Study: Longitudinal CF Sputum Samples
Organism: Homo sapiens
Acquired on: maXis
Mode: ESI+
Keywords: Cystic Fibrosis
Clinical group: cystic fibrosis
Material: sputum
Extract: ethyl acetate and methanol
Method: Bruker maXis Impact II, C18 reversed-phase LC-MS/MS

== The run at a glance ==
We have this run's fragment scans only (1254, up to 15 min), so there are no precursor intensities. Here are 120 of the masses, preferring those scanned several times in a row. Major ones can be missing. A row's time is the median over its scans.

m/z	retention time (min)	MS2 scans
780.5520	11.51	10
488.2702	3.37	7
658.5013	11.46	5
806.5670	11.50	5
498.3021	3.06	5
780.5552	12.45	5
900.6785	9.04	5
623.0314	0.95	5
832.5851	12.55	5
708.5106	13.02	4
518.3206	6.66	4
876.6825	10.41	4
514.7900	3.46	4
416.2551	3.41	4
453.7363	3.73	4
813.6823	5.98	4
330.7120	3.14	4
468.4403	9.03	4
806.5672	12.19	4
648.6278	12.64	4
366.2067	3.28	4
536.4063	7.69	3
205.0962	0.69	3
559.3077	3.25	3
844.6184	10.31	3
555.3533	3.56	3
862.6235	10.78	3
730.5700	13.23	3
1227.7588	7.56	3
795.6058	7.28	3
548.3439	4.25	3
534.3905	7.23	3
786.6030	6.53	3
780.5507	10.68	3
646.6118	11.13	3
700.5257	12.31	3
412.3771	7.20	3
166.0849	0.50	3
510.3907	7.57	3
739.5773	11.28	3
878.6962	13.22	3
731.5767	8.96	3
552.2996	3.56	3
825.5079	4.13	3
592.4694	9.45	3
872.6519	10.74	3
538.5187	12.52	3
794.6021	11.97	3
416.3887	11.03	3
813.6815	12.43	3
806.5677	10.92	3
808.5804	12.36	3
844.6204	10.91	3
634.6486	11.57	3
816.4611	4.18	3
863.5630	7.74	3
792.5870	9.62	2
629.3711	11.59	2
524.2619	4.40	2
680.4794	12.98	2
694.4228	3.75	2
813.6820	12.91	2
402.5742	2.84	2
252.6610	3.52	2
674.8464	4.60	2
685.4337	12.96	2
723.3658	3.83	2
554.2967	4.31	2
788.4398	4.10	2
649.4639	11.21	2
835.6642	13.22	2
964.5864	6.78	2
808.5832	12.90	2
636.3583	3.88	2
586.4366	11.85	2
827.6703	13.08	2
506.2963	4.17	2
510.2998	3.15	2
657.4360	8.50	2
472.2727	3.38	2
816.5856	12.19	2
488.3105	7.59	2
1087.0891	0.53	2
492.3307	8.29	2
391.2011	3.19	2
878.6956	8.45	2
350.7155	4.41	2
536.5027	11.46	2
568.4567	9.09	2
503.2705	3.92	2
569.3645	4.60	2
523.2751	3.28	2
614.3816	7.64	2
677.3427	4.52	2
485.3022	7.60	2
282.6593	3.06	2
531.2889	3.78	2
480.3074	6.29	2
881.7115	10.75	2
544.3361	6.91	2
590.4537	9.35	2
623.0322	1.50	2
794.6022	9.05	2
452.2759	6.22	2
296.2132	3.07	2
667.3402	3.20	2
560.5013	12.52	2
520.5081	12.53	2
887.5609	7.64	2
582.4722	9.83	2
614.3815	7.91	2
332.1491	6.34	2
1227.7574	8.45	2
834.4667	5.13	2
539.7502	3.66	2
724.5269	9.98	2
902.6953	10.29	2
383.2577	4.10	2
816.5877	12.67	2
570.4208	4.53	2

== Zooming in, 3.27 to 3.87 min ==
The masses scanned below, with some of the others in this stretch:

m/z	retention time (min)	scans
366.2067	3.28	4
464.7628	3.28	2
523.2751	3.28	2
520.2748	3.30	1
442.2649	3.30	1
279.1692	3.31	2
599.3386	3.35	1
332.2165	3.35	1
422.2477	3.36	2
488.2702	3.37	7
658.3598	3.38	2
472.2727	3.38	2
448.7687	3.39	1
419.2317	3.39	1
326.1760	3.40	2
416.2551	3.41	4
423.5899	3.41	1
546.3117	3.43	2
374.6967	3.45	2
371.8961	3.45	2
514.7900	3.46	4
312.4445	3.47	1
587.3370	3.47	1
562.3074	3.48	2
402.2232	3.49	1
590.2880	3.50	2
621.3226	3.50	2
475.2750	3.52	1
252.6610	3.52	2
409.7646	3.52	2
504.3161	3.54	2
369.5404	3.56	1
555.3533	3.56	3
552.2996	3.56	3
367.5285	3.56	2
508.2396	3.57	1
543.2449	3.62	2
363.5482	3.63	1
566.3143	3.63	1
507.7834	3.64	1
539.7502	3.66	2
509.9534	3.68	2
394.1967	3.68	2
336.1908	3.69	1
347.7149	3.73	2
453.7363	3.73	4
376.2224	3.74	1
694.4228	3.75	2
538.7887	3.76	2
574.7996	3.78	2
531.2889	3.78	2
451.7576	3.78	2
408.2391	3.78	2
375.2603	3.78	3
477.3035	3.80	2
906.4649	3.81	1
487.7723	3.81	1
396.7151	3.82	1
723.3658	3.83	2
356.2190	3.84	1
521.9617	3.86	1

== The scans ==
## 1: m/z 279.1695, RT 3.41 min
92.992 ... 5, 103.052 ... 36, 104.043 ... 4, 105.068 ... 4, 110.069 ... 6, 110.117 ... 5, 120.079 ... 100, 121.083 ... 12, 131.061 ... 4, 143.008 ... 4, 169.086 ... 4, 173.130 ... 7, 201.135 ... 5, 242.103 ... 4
Composition C15H23N2O3+; not identified further. This scan alone may not settle the call.

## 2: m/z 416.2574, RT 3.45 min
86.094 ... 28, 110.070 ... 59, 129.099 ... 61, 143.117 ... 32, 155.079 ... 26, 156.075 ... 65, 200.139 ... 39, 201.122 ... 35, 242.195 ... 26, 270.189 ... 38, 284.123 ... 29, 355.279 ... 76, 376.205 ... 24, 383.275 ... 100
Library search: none. Formula: undetermined. Small ions: 143.117 C7H15N2O+, 110.070 C5H8N3+. Commonly read as 110.070 (histidine immonium), though other structures fit.

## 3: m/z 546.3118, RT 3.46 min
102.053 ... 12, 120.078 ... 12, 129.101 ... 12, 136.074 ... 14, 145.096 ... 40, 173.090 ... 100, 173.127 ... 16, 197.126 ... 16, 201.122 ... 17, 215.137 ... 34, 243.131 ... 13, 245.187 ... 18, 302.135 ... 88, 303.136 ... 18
Best ion formula, uncertain: C24H44N5O9+. (p = 0.65).
Peaks: 302.135: C14H22O7+• | 245.187: C17H25O+ | 215.137: C10H19N2O3+ | 201.122: C9H17N2O3+ | 197.126: C10H17N2O2+ | 173.127: C8H17N2O2+ | 173.090: C7H13N2O3+ | 145.096: C6H13N2O2+ | 129.101: C6H13N2O+

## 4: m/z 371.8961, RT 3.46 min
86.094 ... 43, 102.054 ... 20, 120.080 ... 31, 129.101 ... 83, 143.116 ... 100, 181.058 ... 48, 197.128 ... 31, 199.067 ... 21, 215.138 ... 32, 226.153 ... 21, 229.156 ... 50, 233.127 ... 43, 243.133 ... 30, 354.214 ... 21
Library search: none. Formula: undetermined. Small ions: 120.080 C8H10N+, 102.054 C4H8NO2+. Commonly read as 120.080 (phenylalanine immonium), though other structures fit.

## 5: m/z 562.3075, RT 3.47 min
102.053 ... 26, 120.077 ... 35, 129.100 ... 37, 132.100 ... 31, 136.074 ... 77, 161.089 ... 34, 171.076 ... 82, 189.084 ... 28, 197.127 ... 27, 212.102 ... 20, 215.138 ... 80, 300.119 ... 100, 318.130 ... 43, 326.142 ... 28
Best ion formula, uncertain: C24H44N5O10+. (p = 0.72).
Peaks: 326.142: C12H24NO9+ | 215.138: C10H19N2O3+ | 212.102: C9H14N3O3+ | 197.127: C10H17N2O2+ | 171.076: C7H11N2O3+ | 136.074: C8H10NO+ | 129.100: C6H13N2O+

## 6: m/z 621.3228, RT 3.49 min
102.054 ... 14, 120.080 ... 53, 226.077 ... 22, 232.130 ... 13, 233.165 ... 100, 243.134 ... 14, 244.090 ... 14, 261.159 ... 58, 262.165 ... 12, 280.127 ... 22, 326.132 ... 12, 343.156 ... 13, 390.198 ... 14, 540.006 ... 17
Ion C29H45N6O9+, likely [M+H]+ of C29H44N6O9; structure open. (p = 0.96). Class: Carboxylic acids and derivatives.
Possible structures for C29H44N6O9 [M+H]+ (probability): CCC(C)C(NC(=O)C(N)Cc1ccccc1)C(=O)NC(CCC(=O)O)C(=O)NC(CC(N)=O)C(=O)NC(C(=O)O)C(C)C (in silico): 0.06 | CC(C)CC(NC(=O)C(N)Cc1ccccc1)C(=O)NC(CCC(=O)O)C(=O)NC(CC(N)=O)C(=O)NC(C(=O)O)C(C)C (in silico): 0.05 | not listed: 0.89
Peaks: 326.132: C14H20N3O6+ | 280.127: C13H18N3O4+ | 244.090: C7H12N6O4+• | 120.080: C8H10N+ | 102.054: C4H8NO2+

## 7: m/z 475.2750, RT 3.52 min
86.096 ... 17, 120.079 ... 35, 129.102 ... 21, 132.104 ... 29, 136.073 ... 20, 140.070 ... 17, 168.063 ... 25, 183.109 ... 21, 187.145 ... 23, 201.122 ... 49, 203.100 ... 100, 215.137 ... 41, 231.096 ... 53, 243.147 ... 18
Best ion formula, uncertain: C21H39N4O8+. (p = 0.58).
Peaks: 243.147: C15H19N2O+ | 231.096: C9H15N2O5+ | 215.137: C10H19N2O3+ | 203.100: C8H15N2O4+ | 201.122: C9H17N2O3+ | 168.063: C6H8N4O2+• | 140.070: C7H10NO2+ | 136.073: C6H8N4+• | 129.102: C6H13N2O+ | 86.096: C5H12N+

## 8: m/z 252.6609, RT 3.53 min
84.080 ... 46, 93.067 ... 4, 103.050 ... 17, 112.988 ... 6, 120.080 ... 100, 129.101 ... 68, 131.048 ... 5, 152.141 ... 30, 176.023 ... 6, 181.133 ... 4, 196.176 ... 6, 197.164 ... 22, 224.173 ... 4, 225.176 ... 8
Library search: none. Formula: undetermined.

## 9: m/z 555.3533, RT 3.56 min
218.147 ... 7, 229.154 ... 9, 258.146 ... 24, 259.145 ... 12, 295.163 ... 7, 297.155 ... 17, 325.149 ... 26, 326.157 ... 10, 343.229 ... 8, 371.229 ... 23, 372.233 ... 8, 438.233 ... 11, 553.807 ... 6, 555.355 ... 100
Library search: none. Formula: undetermined.

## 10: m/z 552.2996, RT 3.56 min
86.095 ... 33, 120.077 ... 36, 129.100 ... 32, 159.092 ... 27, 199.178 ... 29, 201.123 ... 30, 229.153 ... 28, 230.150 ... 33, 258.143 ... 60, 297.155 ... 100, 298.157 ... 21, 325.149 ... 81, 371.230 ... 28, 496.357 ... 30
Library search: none. Formula: undetermined. Small ions: 86.095 C5H12N+. Commonly read as 86.095 (leucine or isoleucine immonium), though other structures fit.

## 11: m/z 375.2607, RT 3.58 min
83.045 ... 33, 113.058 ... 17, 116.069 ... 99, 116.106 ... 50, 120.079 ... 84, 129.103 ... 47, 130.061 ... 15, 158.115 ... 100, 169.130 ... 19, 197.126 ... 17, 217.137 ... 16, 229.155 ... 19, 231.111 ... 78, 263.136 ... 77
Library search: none. Formula: undetermined. Small ions: 120.079 C8H10N+, 116.106 C6H14NO+, 116.069 C5H10NO2+. Commonly read as 120.079 (phenylalanine immonium), though other structures fit.

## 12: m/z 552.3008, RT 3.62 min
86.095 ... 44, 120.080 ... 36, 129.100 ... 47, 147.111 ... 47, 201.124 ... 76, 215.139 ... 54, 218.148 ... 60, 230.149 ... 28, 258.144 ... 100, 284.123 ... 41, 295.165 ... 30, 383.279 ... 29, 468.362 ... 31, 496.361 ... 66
Best ion formula, uncertain: C26H42N5O8+. (p = 0.56).
Peaks: 383.279: C23H35N4O+ | 295.165: C18H21N3O+• | 284.123: C14H20O6+• | 258.144: C11H20N3O4+ | 218.148: C9H20N3O3+ | 201.124: C12H15N3+• | 147.111: C6H15N2O2+ | 120.080: C8H10N+

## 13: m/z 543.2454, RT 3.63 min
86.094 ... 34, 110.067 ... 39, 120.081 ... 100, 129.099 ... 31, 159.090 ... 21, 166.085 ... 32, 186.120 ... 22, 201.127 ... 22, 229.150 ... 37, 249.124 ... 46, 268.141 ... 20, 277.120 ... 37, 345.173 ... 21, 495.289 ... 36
Best ion formula, uncertain: C27H35N4O8+. This scan alone may not settle the call.

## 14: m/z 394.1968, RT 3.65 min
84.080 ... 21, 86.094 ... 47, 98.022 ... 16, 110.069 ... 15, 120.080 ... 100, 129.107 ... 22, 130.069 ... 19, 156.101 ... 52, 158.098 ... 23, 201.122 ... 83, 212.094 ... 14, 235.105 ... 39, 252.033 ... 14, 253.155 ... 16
Ion C19H28N3O6+, likely [M+H]+ of C19H27N3O6; structure open.

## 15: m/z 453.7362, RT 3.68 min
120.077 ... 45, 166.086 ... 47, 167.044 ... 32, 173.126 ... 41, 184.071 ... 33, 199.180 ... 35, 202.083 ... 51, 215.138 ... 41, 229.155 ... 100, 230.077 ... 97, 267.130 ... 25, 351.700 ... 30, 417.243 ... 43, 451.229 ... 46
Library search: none. Formula: undetermined. Small ions: 166.086 C9H12NO2+.

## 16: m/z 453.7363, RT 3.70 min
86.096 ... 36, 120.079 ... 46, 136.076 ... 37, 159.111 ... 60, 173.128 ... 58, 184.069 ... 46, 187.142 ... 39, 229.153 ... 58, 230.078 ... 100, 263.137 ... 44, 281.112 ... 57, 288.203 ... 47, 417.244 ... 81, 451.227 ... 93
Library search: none. Formula: undetermined. Small ions: 159.111 C7H15N2O2+, 86.096 C5H12N+. Commonly read as 86.096 (leucine or isoleucine immonium), though other structures fit.

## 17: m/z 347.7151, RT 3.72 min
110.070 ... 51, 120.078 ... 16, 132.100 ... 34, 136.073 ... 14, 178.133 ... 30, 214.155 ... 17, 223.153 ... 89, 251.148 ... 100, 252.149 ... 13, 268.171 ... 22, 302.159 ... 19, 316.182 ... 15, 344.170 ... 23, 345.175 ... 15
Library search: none. Formula: undetermined.

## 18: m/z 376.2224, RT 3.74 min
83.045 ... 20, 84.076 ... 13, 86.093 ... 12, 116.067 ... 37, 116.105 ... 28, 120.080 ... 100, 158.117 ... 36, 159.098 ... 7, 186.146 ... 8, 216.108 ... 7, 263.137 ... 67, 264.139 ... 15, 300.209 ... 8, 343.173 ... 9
Ion C20H30N3O4+, likely [M+H]+ of C20H29N3O4; structure open. (p = 0.83).
Possible structures for C20H29N3O4 [M+H]+ (probability): Ile-Phe-Pro, CCC(C)C(N)C(=O)NC(Cc1ccccc1)C(=O)N1CCCC1C(=O)O: 0.20 | Leu-Phe-Pro, CC(C)CC(N)C(=O)NC(Cc1ccccc1)C(=O)N1CCCC1C(=O)O: 0.17 | Phe-Leu-Pro, CC(C)CC(NC(=O)C(N)Cc1ccccc1)C(=O)N1CCCC1C(=O)O: 0.09 | Phe-Ile-Pro, CCC(C)C(NC(=O)C(N)Cc1ccccc1)C(=O)N1CCCC1C(=O)O: 0.06 | not listed: 0.48
Peaks: 263.137: C14H19N2O3+ | 158.117: C8H16NO2+ | 120.080: C8H10N+

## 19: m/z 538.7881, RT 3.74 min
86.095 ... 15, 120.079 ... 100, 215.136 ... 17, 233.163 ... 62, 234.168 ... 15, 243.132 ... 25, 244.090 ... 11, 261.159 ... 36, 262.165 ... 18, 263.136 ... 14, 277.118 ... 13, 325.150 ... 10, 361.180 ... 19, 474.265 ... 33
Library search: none. Formula: undetermined. Small ions: 120.079 C8H10N+. Commonly read as 120.079 (phenylalanine immonium), though other structures fit.

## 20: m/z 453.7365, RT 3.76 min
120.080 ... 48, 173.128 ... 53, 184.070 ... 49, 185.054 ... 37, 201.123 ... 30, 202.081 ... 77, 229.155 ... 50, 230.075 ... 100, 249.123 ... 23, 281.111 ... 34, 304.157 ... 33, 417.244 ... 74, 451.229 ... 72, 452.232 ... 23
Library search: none. Formula: undetermined. Small ions: 120.080 C8H10N+. Commonly read as 120.080 (phenylalanine immonium), though other structures fit.

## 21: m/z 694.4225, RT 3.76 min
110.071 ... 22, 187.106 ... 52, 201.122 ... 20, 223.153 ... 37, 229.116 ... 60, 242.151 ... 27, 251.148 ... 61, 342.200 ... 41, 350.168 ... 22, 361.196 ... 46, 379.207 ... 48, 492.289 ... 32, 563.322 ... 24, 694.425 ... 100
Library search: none. Formula: undetermined. Small ions: 110.071 C5H8N3+. Commonly read as 110.071 (histidine immonium), though other structures fit.

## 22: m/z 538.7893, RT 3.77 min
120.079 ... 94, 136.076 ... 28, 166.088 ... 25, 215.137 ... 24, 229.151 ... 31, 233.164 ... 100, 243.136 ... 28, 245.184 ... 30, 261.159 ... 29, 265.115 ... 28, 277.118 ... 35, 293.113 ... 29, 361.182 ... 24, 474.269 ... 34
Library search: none. Formula: undetermined. Small ions: 120.079 C8H10N+. Commonly read as 120.079 (phenylalanine immonium), though other structures fit.

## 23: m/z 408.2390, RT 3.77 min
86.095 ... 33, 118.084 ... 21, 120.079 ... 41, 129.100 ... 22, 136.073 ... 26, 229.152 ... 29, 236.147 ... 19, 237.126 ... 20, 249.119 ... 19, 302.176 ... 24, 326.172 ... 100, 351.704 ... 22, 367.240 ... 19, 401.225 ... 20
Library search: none. Formula: undetermined. Small ions: 120.079 C8H10N+. Commonly read as 120.079 (phenylalanine immonium), though other structures fit.

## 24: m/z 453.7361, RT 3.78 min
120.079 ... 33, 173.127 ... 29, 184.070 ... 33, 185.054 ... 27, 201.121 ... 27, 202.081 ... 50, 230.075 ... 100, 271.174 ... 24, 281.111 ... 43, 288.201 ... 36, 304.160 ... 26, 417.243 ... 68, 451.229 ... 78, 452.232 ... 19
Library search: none. Formula: undetermined. Small ions: 173.127 C8H17N2O2+.

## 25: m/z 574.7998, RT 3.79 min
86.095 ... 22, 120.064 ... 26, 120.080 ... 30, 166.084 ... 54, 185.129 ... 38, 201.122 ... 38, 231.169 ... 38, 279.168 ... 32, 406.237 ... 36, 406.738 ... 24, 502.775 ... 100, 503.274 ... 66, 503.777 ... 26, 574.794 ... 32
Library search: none. Formula: undetermined. Small ions: 120.080 C8H10N+, 120.064 C4H10NO3+, 86.095 C5H12N+. Commonly read as 120.080 (phenylalanine immonium), 86.095 (leucine or isoleucine immonium), though other structures fit.

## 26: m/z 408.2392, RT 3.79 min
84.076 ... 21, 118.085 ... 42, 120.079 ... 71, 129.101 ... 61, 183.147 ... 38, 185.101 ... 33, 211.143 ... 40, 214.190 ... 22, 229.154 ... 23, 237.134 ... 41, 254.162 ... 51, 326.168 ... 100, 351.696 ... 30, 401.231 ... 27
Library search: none. Formula: undetermined. Small ions: 120.079 C8H10N+. Commonly read as 120.079 (phenylalanine immonium), though other structures fit.

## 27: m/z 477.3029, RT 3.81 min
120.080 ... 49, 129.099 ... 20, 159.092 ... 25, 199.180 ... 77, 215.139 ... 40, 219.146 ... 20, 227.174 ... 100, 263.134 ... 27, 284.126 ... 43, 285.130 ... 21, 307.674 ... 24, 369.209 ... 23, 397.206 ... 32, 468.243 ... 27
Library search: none. Formula: undetermined. Small ions: 120.080 C8H10N+. Commonly read as 120.080 (phenylalanine immonium), though other structures fit.

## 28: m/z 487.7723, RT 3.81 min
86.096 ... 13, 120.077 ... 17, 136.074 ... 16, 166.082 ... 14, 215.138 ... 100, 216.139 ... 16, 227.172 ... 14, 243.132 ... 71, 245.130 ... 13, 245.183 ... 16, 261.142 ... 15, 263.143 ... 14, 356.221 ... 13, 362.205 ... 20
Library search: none. Formula: undetermined. Small ions: 86.096 C5H12N+.

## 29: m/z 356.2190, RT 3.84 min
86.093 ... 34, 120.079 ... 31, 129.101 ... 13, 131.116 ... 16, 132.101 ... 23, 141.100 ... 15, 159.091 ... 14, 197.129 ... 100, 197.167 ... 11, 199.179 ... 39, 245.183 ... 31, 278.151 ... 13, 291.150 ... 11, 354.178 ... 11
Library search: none. Formula: undetermined. Small ions: 132.101 C6H14NO2+.

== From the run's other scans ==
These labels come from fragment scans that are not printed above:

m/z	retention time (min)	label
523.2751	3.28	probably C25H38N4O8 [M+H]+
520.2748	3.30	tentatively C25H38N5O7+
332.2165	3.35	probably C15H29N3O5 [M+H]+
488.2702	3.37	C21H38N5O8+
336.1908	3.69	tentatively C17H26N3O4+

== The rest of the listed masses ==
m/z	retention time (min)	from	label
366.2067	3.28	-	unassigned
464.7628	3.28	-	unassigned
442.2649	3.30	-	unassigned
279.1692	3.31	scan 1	probably C15H23N2O3+
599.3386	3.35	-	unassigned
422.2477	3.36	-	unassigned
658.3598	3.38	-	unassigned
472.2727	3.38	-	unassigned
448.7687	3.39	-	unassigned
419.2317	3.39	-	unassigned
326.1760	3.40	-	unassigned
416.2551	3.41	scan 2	unassigned
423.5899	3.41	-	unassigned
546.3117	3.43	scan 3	tentatively C24H44N5O9+
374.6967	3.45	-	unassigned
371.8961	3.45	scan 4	unassigned
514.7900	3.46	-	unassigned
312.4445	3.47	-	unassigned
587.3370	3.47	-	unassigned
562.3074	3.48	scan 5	tentatively C24H44N5O10+
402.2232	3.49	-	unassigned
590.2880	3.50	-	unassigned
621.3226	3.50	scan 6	probably C29H44N6O9 [M+H]+
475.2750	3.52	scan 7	tentatively C21H39N4O8+
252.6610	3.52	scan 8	unassigned
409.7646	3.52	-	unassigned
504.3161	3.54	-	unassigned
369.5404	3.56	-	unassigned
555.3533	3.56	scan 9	unassigned
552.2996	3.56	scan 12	tentatively C26H42N5O8+
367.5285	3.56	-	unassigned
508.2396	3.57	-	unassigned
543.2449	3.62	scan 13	tentatively C27H35N4O8+
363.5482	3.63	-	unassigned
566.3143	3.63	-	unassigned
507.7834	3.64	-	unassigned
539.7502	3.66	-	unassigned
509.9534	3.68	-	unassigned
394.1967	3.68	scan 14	probably C19H27N3O6 [M+H]+
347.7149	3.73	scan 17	unassigned
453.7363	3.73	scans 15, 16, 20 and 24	unassigned
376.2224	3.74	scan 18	probably C20H29N3O4 [M+H]+
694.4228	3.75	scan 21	unassigned
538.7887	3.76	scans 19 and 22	unassigned
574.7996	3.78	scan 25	unassigned
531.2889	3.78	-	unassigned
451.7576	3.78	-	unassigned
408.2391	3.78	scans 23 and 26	unassigned
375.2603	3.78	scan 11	unassigned
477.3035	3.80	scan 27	unassigned
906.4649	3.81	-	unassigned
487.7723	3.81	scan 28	unassigned
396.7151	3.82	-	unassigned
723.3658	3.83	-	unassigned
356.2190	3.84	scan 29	unassigned
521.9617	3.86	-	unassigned